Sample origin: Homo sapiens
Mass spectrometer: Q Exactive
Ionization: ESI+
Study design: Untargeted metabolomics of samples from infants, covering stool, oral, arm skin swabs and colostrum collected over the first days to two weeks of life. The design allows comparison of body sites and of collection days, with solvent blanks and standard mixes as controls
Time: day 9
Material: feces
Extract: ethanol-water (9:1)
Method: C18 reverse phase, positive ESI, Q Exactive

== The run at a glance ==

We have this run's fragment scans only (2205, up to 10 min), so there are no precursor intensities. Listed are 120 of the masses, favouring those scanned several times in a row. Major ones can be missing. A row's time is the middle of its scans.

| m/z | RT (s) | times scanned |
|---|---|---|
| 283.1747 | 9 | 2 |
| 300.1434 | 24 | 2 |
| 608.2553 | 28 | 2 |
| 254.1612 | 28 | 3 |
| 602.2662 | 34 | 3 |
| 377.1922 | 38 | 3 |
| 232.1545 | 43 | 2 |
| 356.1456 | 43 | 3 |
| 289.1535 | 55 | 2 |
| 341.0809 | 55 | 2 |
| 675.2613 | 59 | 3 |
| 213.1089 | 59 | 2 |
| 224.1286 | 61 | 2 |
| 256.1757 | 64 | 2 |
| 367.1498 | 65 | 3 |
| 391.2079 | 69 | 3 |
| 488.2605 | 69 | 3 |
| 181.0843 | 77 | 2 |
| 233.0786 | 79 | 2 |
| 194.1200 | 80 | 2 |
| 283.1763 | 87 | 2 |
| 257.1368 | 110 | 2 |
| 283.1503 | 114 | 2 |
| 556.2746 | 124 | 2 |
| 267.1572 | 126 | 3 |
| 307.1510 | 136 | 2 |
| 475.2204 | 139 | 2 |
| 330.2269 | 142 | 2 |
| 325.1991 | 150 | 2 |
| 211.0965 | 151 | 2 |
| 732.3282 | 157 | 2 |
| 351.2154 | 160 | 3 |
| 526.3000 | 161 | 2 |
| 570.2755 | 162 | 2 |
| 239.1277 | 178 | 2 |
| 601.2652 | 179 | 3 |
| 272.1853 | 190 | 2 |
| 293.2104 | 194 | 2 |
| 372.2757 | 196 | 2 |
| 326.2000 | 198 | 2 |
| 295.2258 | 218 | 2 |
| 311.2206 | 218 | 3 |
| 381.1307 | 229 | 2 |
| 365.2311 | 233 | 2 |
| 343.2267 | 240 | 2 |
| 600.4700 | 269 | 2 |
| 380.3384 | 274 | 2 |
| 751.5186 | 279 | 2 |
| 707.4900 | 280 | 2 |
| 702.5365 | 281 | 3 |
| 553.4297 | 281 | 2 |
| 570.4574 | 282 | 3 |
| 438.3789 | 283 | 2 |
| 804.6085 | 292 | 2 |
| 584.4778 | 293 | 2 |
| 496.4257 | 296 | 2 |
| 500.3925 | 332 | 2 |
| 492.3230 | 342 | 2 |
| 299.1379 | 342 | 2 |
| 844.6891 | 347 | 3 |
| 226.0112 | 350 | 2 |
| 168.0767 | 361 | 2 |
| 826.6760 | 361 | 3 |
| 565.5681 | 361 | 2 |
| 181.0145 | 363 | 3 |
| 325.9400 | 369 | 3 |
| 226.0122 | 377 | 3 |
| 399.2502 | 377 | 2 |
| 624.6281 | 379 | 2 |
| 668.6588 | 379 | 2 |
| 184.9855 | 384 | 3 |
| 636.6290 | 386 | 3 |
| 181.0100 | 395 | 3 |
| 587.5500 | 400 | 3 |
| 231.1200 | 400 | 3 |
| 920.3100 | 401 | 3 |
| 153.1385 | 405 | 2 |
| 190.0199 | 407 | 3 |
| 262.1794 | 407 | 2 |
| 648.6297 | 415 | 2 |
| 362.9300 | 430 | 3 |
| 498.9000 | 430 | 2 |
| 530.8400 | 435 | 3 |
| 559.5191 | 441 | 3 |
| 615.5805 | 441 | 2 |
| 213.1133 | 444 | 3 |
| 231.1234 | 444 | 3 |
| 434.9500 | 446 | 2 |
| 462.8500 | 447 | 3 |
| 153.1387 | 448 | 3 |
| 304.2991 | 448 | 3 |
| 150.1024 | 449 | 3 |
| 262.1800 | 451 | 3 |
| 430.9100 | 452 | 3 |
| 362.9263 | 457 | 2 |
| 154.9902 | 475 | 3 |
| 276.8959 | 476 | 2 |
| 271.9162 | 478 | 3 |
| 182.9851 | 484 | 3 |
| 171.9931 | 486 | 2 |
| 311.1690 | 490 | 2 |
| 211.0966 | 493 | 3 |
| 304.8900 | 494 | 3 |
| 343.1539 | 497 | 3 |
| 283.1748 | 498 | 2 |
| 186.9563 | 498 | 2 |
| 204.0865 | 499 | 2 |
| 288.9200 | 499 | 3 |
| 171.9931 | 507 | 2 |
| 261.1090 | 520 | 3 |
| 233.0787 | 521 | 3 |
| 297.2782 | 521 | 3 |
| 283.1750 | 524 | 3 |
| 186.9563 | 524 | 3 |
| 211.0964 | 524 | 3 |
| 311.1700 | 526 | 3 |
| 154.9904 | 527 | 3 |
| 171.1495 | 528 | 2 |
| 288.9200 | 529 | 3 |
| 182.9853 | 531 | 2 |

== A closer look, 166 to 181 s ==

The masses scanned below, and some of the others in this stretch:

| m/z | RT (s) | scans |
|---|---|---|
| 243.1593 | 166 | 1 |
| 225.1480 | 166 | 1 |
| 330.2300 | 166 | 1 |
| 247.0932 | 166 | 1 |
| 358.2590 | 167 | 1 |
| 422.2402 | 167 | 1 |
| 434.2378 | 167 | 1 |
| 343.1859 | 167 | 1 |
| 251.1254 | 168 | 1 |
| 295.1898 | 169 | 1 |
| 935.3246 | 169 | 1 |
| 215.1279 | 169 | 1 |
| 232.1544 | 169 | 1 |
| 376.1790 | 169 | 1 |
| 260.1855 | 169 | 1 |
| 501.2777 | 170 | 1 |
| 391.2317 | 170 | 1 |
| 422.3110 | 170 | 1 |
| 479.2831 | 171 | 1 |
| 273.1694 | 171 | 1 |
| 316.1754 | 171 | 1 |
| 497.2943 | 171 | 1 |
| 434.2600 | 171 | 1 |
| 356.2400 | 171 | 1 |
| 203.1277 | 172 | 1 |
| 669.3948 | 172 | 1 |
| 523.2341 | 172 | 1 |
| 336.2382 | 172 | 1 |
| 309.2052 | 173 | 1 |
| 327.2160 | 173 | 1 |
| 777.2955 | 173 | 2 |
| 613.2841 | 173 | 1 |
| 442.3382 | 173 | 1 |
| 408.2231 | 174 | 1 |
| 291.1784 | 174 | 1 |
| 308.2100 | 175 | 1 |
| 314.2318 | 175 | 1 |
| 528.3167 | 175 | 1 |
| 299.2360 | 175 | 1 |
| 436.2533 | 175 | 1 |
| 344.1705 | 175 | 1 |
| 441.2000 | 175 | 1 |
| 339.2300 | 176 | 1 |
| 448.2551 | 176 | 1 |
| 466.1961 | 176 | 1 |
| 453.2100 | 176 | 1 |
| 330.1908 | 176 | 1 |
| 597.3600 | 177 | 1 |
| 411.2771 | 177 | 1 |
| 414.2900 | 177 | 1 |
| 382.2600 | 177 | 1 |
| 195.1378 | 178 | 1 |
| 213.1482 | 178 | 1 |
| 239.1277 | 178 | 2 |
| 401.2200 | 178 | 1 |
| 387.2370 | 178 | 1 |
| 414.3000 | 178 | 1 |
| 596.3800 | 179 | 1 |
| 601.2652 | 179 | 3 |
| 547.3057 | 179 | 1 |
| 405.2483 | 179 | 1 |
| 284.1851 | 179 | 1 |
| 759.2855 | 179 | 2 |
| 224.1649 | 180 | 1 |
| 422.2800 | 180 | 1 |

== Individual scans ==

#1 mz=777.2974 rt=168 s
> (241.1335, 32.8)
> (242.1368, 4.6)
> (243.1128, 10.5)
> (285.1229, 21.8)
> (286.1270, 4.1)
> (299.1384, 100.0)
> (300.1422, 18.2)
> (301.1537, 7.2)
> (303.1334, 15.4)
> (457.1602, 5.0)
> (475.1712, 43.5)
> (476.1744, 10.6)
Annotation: Peaks explained: 475.1712 C23H27N2O9+, 299.1384 C17H19N2O3+. Ion C39H45N4O13+, likely [M+H]+ of C39H44N4O13; structure open. Confidence 0.76.

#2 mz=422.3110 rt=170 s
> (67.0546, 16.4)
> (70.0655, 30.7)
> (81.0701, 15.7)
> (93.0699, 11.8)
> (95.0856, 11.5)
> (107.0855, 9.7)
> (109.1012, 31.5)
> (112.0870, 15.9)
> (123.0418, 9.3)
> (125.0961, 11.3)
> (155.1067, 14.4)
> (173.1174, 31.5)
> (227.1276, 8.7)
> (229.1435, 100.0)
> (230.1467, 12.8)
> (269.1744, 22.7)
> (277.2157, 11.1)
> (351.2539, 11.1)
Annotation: Tentative composition C21H44NO7+. This ion alone may not settle the call. Confidence 0.80.

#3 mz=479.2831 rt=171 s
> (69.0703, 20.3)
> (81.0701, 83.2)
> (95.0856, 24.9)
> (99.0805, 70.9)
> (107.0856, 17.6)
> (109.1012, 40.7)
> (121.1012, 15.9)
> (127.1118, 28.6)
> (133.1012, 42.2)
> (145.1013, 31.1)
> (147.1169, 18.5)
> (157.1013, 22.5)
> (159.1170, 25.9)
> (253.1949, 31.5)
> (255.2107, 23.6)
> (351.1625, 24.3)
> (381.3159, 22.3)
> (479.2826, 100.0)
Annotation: Fragments: 133.1012 C10H13+, 109.1012 C8H13+, 99.0805 C6H11O+, 81.0701 C6H9+. Tentative composition C27H43O5S+. Confidence 0.56.

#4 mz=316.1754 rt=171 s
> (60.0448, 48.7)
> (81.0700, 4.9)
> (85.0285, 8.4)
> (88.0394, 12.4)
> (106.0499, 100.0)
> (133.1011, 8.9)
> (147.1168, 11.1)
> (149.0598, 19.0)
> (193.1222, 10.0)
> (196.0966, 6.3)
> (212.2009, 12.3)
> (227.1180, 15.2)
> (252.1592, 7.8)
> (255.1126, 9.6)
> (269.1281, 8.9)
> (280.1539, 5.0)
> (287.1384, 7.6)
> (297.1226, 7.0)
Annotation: Fragments: 193.1222 C12H17O2+, 149.0598 C9H9O2+, 147.1168 C11H15+, 106.0499 C3H8NO3+, 88.0394 C3H6NO2+, 60.0448 C2H6NO+. Ion C15H26NO6+, likely [M+H]+ of C15H25NO6; structure open. Confidence 0.96.

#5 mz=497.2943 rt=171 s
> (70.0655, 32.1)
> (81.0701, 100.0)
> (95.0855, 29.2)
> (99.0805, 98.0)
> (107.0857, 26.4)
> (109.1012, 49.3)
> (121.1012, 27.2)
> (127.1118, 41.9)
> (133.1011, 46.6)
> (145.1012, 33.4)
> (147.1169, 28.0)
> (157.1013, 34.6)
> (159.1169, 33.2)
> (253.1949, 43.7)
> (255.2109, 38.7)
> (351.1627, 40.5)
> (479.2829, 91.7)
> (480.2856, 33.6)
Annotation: Losses from the precursor: H2O to 479.2829. Low-mass fragments fit 157.1013 C12H13+, 145.1012 C11H13+, 133.1011 C10H13+, 109.1012 C8H13+, 81.0701 C6H9+. Formula candidates: C28H41N4O2S+, score 0.11. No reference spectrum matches.

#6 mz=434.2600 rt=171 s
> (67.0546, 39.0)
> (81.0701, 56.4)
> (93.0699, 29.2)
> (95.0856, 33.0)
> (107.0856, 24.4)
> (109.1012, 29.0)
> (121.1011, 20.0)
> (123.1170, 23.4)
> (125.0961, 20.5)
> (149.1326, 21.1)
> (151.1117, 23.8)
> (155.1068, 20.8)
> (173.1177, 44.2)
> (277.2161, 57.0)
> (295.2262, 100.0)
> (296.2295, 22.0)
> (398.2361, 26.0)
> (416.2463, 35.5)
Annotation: Assigned ions: 295.2262 C18H31O3+, 277.2161 C18H29O2+, 173.1177 C9H17O3+, 81.0701 C6H9+. Ion C21H40NO6S+, likely [M+H]+ of C21H39NO6S; structure open. Confidence 0.78.

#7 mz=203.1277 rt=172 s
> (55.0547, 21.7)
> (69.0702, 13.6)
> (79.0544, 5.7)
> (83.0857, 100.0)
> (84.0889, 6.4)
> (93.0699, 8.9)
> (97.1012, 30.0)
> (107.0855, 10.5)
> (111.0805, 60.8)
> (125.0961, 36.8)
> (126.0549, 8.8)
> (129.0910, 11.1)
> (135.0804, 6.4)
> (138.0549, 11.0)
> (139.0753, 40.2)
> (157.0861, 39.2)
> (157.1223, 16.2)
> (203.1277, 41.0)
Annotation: Ion C10H19O4+, likely [M+H]+ of C10H18O4; structure open. Confidence 0.92.
Structure candidates for C10H18O4 [M+H]+, most likely first:
- 8-ethoxy-8-oxooctanoic acid, CCOC(=O)CCCCCCC(=O)O (0.41)
- Sebacic acid, O=C(O)CCCCCCCCC(=O)O (0.05)
- none of these (0.54)

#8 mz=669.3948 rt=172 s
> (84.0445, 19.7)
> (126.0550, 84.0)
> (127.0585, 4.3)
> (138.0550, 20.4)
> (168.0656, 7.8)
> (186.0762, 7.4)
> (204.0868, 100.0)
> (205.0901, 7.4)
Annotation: Assigned product ions: 204.0868 C8H14NO5+, 138.0550 C7H8NO2+, 126.0550 C6H8NO2+, 84.0445 C4H6NO+. Tentative composition C34H57N2O11+. Confidence 0.65.
Structure candidates for C34H56N2O11 [M+H]+, most likely first:
- CC(=O)NC1C(OC2CCC3(C)C(C2)CC(O)C2C3CC(O)C3(C)C(C(C)CCC(=O)NCC(=O)O)CCC23)OC(CO)C(O)C1O (0.16)
- none of these (0.84)

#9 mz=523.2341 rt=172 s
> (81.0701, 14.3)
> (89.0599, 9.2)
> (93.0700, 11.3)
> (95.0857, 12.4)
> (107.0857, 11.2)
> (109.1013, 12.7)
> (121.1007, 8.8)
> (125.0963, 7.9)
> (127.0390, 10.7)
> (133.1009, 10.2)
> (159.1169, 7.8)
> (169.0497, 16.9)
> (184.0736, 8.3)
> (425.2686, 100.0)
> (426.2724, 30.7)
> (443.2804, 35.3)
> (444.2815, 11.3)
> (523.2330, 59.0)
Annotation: Low-mass fragments fit 109.1013 C8H13+, 107.0857 C8H11+, 95.0857 C7H11+, 93.0700 C7H9+, 81.0701 C6H9+. No formula scored well. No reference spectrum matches.

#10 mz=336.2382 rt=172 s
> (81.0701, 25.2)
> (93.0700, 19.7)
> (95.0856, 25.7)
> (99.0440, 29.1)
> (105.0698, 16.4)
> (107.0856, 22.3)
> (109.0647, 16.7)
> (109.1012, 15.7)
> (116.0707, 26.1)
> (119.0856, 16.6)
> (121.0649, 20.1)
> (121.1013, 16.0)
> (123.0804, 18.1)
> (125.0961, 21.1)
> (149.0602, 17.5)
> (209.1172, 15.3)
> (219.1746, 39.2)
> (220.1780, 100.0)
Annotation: Tentative composition C16H34NO6+. This spectrum alone may not be enough to confirm it. Confidence 0.66.

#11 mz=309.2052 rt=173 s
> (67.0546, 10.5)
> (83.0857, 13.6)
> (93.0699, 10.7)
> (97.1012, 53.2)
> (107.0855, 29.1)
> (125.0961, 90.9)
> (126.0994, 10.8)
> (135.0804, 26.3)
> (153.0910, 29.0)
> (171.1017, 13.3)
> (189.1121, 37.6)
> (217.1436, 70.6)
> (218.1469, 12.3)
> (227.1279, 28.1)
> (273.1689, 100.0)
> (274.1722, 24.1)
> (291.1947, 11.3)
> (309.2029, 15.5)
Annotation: Losses from the precursor: H2O to 291.1947. Assigned product ions: 217.1436 C11H21O4+, 125.0961 C8H13O+, 97.1012 C7H13+. Tentative composition C18H29O4+. Confidence 0.65.

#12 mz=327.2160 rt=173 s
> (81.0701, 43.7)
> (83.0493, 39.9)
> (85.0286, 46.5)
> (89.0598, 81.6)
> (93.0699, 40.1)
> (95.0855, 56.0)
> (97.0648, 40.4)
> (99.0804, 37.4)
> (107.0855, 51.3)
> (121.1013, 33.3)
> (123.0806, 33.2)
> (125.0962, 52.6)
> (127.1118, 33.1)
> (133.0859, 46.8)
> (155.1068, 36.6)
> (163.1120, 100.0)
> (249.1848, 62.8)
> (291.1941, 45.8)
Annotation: Fragment formulas: 249.1848 C16H25O2+, 163.1120 C11H15O+. The ion is C18H31O5+. Confidence 0.99.

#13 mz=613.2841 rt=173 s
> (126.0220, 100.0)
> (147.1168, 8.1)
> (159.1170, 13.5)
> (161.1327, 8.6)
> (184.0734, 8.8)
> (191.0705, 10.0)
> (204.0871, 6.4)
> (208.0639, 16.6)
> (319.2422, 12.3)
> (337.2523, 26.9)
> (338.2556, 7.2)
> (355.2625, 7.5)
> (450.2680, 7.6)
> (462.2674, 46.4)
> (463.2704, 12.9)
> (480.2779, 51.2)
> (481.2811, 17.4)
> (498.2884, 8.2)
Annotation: Fragments: 480.2779 C22H42NO10+, 462.2674 C22H40NO9+, 208.0639 C7H14NO4S+, 191.0705 C11H11O3+, 159.1170 C12H15+, 126.0220 C2H8NO3S+. [M+NH4]+ of C26H45NO10S2; a weak lead is 3-Sulfocholyltaurine, CC(CCC(=O)NCCS(=O)(=O)O)C1CCC2C3C(O)CC4CC(OS(=O)(=O)O)CCC4(C)C3CC(O)C12C or something close to it. Confidence 0.52.
Structure candidates for C26H45NO10S2 [M+NH4]+, most likely first:
- 3-Sulfocholyltaurine, CC(CCC(=O)NCCS(=O)(=O)O)C1CCC2C3C(O)CC4CC(OS(=O)(=O)O)CCC4(C)C3CC(O)C12C (0.22)
- CC(CCC(=O)NCCS(=O)(=O)O)C1CCC2C3C(OS(=O)(=O)O)CC4CC(O)CCC4(C)C3CC(O)C12C (0.16)
- none of these (0.62)

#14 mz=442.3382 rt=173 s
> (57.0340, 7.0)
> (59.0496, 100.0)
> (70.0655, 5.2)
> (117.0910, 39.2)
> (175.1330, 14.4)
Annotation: Assigned ions: 175.1330 C9H19O3+, 117.0910 C6H13O2+, 59.0496 C3H7O+. [M+NH4]+ of C21H44O8, probably PPG (7), CC(O)COC(C)COC(C)COC(C)COC(C)COC(C)COC(C)CO. Confidence 0.85. Likely class: Organooxygen compounds.
Structure candidates for C21H44O8 [M+NH4]+, most likely first:
- PPG (7), CC(O)COC(C)COC(C)COC(C)COC(C)COC(C)COC(C)CO (0.85)
- CC(O)COCC(C)OCC(C)OCC(C)OCC(C)OCC(C)OCC(C)O (0.03)
- none of these (0.12)

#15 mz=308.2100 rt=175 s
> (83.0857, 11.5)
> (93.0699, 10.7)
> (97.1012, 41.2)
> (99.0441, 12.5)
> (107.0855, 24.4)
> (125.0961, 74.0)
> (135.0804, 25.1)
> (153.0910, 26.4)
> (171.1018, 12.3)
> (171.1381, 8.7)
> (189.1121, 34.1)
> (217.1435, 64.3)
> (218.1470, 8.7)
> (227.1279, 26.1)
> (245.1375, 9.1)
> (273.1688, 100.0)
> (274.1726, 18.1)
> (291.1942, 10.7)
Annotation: Low-mass fragments fit 107.0855 C8H11+, 97.1012 C7H13+, 93.0699 C7H9+, 83.0857 C6H11+. No formula scored well. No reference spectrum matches.

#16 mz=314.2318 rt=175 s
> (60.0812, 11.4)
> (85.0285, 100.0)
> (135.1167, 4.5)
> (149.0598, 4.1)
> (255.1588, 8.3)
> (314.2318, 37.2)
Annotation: Fragments: 255.1588 C14H23O4+, 85.0285 C4H5O2+, 60.0812 C3H10N+. CAR 10:1, C17H31NO4, [M+H]+; acylcarnitine by its class-specific fragments.

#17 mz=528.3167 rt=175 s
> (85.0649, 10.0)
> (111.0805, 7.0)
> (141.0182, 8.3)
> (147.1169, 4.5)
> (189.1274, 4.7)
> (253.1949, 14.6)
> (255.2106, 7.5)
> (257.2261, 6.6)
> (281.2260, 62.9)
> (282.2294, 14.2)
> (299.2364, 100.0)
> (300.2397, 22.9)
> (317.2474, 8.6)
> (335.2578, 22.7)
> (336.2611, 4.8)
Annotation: Assigned product ions: 335.2578 C21H35O3+, 317.2474 C21H33O2+, 299.2364 C21H31O+, 281.2260 C21H29+, 253.1949 C19H25+, 85.0649 C5H9O+. Ion C27H46NO9+, likely [M+NH4]+ of C27H42O9; structure open. Confidence 0.95. Likely class: Steroids and steroid derivatives.

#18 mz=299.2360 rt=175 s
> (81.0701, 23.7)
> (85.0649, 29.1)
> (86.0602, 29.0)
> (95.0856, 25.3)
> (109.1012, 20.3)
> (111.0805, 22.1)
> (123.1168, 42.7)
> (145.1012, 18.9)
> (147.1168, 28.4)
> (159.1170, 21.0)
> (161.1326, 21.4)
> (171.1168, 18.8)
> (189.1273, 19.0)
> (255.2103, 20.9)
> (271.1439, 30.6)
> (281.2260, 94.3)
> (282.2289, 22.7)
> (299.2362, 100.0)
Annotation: Losses from the precursor: H2O to 281.2260. Fragment formulas: 281.2260 C21H29+, 147.1168 C11H15+, 123.1168 C9H15+, 95.0856 C7H11+, 85.0649 C5H9O+, 81.0701 C6H9+. [M+H-H2O]+ of C21H32O2; best candidate, uncertain: pregnenolone, CC(=O)C1CCC2C3CC=C4CC(O)CCC4(C)C3CCC12C. Confidence 0.67.
Structure candidates, most likely first:
- pregnenolone, CC(=O)C1CCC2C3CC=C4CC(O)CCC4(C)C3CCC12C as [M+H-H2O]+ (0.67)
- CC(=O)C1CCC2C3C=CC4=CCCCC4(C)C3CCC12C as [M+H]+ (0.16)
- none of these (0.17)

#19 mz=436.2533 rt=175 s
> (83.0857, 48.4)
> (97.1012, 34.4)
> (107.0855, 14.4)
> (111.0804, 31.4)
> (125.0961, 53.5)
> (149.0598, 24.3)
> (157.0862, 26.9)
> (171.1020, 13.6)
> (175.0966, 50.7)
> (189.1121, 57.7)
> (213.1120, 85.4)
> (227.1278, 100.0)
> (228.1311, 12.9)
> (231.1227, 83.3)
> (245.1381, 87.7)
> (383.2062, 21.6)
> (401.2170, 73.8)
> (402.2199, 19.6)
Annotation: Losses from the precursor: H2O + NH3 to 401.2170. Tentative composition C20H38NO9+.

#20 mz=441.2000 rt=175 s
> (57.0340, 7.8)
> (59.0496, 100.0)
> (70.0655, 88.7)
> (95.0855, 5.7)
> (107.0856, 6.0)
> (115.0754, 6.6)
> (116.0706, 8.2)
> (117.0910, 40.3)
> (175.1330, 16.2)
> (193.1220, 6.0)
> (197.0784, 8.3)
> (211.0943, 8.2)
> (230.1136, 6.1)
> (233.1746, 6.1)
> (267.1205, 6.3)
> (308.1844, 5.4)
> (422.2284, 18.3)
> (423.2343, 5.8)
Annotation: Low-mass fragments fit 116.0706 C5H10NO2+, 107.0856 C8H11+, 70.0655 C4H8N+, 59.0496 C3H7O+, 57.0340 C3H5O+. No formula scored well. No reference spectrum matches.

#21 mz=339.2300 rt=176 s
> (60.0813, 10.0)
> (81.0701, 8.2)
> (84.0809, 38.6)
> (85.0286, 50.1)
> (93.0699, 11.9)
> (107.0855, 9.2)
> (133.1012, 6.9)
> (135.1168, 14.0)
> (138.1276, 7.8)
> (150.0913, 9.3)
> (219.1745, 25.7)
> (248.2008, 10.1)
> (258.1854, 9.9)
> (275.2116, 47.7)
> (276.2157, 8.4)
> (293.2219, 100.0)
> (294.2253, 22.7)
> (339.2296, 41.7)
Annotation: Low-mass fragments fit 135.1168 C10H15+, 93.0699 C7H9+, 85.0286 C4H5O2+, 84.0809 C5H10N+, 60.0813 C3H10N+. Formula candidates: C18H31N2O4+, score 0.41. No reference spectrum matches.

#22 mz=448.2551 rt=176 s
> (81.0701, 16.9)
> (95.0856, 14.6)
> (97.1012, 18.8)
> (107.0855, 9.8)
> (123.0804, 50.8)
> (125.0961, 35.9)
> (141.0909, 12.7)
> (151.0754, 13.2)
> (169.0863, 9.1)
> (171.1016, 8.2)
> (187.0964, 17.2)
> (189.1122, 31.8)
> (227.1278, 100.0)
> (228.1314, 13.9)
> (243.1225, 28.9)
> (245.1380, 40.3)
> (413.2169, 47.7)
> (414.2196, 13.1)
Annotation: Losses from the precursor: H2O + NH3 to 413.2169. Fragment formulas: 413.2169 C21H33O8+, 245.1380 C12H21O5+, 227.1278 C12H19O4+, 123.0804 C8H11O+. Tentative composition C21H38NO9+.

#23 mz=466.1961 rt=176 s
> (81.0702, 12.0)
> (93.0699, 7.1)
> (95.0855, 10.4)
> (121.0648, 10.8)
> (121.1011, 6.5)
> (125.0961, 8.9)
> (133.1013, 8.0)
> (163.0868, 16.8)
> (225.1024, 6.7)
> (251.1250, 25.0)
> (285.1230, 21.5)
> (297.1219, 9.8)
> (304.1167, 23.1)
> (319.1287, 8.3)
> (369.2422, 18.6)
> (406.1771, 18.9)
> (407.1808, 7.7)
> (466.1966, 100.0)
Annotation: Losses from the precursor: C2H4O2 to 406.1771. Ion C25H28N3O6+, likely [M+H]+ of C25H27N3O6; structure open. Confidence 0.85. Likely class: Tetrapyrroles and derivatives. A better scan would help confirm this.
Structure candidates for C25H27N3O6 [M+H]+, most likely first:
- Uroerythrin, C=CC1=C(C)C(=O)N=C1C=c1[nH]c(=Cc2[nH]c(O)c(C)c2CCC(=O)O)c(CCC(=O)O)c1C (0.24)
- C=CC1=C(C)C(=Cc2[nH]c(C=C3NC(=O)C(C)=C3CCC(=O)O)c(CCC(=O)O)c2C)NC1=O (0.20)
- none of these (0.56)

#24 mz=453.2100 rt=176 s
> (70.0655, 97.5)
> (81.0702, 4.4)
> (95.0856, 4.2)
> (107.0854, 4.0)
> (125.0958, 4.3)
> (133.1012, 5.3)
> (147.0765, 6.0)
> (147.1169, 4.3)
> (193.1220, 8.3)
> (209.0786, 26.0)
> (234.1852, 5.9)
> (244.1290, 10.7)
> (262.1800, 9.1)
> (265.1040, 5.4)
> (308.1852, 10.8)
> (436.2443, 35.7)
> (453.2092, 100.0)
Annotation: Low-mass fragments fit 147.0765 C5H11N2O3+, 133.1012 C10H13+, 70.0655 C4H8N+. No formula scored well. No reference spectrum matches.

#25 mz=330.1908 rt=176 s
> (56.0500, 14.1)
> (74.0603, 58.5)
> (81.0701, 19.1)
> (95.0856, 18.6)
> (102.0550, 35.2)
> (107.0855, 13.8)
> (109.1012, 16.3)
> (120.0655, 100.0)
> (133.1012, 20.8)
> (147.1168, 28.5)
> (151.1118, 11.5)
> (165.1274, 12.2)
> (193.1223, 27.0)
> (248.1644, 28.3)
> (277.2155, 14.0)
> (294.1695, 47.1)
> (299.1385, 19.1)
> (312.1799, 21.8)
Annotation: Fragments: 120.0655 C4H10NO3+, 74.0603 C3H8NO+. Ion C16H28NO6+, likely [M+H]+ of C16H27NO6; structure open. Confidence 0.95. Likely class: Carboxylic acids and derivatives.

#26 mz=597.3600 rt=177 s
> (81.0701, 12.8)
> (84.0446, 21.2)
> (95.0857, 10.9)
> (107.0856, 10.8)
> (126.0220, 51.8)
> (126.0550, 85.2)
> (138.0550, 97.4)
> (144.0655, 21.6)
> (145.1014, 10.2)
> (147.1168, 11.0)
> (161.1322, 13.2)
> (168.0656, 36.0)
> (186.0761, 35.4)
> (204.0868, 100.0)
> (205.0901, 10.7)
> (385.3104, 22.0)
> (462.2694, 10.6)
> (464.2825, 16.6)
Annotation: Low-mass fragments fit 161.1322 C12H17+, 147.1168 C11H15+, 144.0655 C6H10NO3+, 84.0446 C4H6NO+, 81.0701 C6H9+. No formula scored well. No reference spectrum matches.

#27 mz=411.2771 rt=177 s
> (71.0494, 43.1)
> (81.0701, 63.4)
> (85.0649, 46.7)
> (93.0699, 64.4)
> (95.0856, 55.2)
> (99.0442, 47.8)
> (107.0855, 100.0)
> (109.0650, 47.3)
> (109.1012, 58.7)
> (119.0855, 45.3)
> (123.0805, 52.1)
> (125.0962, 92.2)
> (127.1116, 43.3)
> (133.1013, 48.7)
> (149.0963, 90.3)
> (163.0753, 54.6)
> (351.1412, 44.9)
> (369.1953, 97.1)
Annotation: Tentative composition C23H39O6+. A better scan would help confirm this. Confidence 0.67.

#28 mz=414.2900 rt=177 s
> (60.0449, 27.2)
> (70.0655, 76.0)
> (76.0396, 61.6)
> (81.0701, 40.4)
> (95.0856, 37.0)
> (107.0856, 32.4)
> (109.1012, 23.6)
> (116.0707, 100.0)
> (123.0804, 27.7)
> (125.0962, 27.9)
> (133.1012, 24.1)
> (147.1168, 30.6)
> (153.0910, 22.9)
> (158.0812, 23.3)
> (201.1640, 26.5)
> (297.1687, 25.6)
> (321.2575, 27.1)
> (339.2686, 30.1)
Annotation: Low-mass fragments fit 116.0707 C5H10NO2+, 95.0856 C7H11+, 81.0701 C6H9+, 76.0396 C2H6NO2+, 70.0655 C4H8N+. No formula scored well. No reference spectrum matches.

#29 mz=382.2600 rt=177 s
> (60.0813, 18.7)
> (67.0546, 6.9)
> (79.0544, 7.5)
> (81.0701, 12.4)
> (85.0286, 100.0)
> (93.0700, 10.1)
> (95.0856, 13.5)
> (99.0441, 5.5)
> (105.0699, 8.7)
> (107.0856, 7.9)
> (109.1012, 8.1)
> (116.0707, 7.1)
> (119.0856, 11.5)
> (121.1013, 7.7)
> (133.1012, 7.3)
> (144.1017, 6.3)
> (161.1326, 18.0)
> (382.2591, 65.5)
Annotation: Peaks explained: 161.1326 C12H17+, 95.0856 C7H11+, 85.0286 C4H5O2+, 60.0813 C3H10N+. CAR 14:3;O, C21H35NO5, [M+H]+; acylcarnitine by its class-specific fragments. Only the carbons, unsaturation and extra oxygens of the chain are known.

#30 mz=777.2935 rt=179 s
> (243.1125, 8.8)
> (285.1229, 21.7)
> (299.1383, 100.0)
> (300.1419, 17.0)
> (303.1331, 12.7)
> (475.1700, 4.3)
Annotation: Fragment formulas: 299.1383 C17H19N2O3+, 285.1229 C16H17N2O3+. Ion C39H45N4O13+, likely [M+H]+ of C39H44N4O13; structure open. Confidence 0.77.

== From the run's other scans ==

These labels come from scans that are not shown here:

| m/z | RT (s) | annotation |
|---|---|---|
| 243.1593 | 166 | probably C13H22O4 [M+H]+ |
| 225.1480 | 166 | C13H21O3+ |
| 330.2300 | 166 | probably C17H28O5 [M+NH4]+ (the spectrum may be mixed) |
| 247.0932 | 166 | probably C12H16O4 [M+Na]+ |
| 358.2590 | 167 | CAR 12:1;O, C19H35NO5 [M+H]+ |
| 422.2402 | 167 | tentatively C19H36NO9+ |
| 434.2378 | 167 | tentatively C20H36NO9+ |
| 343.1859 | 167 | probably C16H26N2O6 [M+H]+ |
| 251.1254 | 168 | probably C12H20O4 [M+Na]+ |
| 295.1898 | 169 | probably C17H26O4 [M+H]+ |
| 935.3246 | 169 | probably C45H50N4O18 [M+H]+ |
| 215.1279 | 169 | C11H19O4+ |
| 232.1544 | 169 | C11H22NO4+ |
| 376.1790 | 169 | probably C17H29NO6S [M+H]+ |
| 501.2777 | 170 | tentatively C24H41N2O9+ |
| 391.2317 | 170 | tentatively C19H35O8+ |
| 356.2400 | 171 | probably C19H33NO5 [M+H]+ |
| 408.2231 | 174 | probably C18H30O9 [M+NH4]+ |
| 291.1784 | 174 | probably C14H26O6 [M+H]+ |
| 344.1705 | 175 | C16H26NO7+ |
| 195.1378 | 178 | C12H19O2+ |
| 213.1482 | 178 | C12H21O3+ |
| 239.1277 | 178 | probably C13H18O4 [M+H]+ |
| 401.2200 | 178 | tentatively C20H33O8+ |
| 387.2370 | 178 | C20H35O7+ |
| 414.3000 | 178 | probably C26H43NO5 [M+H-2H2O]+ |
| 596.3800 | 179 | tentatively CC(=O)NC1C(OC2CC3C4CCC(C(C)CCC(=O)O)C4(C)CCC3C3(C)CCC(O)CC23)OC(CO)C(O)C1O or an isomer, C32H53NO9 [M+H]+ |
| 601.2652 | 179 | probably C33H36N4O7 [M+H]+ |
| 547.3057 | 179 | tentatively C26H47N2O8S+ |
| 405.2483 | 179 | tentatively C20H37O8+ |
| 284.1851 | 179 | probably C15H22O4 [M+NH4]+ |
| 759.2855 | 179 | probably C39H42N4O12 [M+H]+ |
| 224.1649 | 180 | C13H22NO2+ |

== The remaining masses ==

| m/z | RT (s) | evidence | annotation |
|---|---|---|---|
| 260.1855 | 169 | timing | probably [M+NH4]+ of the molecule that gives 243.1593 (C13H22O4) |
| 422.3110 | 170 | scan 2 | tentatively C21H44NO7+ |
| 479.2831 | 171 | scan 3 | tentatively C27H43O5S+ |
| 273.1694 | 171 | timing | probably [M+H-H2O]+ of the molecule that gives 291.1784 (C14H26O6) |
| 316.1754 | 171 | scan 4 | probably C15H25NO6 [M+H]+ |
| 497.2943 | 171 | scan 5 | no label |
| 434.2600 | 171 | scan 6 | probably C21H39NO6S [M+H]+ |
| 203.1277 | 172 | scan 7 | probably C10H18O4 [M+H]+ |
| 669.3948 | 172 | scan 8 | tentatively C34H57N2O11+ |
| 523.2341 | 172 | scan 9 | no label |
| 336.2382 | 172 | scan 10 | tentatively C16H34NO6+ |
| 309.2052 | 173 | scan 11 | tentatively C18H29O4+ |
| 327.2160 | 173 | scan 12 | C18H31O5+ |
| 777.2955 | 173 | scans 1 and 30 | probably C39H44N4O13 [M+H]+ |
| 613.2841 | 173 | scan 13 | tentatively 3-Sulfocholyltaurine or an isomer, C26H45NO10S2 [M+NH4]+ |
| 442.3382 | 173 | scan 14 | likely PPG (7), C21H44O8 [M+NH4]+, usually a lab contaminant |
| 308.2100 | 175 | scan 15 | no label |
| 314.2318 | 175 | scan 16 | CAR 10:1, C17H31NO4 [M+H]+ |
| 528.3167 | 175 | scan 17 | probably C27H42O9 [M+NH4]+ |
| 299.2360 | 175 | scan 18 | tentatively pregnenolone, C21H32O2 [M+H-H2O]+ |
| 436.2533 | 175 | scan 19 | tentatively C20H38NO9+ |
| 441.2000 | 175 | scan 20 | no label |
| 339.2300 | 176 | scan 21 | no label |
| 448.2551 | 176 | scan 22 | tentatively C21H38NO9+ |
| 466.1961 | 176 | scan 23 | probably C25H27N3O6 [M+H]+ |
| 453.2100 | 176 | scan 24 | no label |
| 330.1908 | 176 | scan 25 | probably C16H27NO6 [M+H]+ |
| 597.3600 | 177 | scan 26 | no label |
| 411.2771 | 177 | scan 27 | tentatively C23H39O6+ |
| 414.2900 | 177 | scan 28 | no label |
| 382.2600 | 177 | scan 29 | CAR 14:3;O, C21H35NO5 [M+H]+ |
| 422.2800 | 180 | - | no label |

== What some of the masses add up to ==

- At 166 s, 2 masses probably come from one molecule, C13H22O4: 243.1593 [M+H]+ and 260.1855 [M+NH4]+.
- At 174 s, 2 masses probably come from one molecule, C14H26O6: 291.1784 [M+H]+ and 273.1694 [M+H-H2O]+.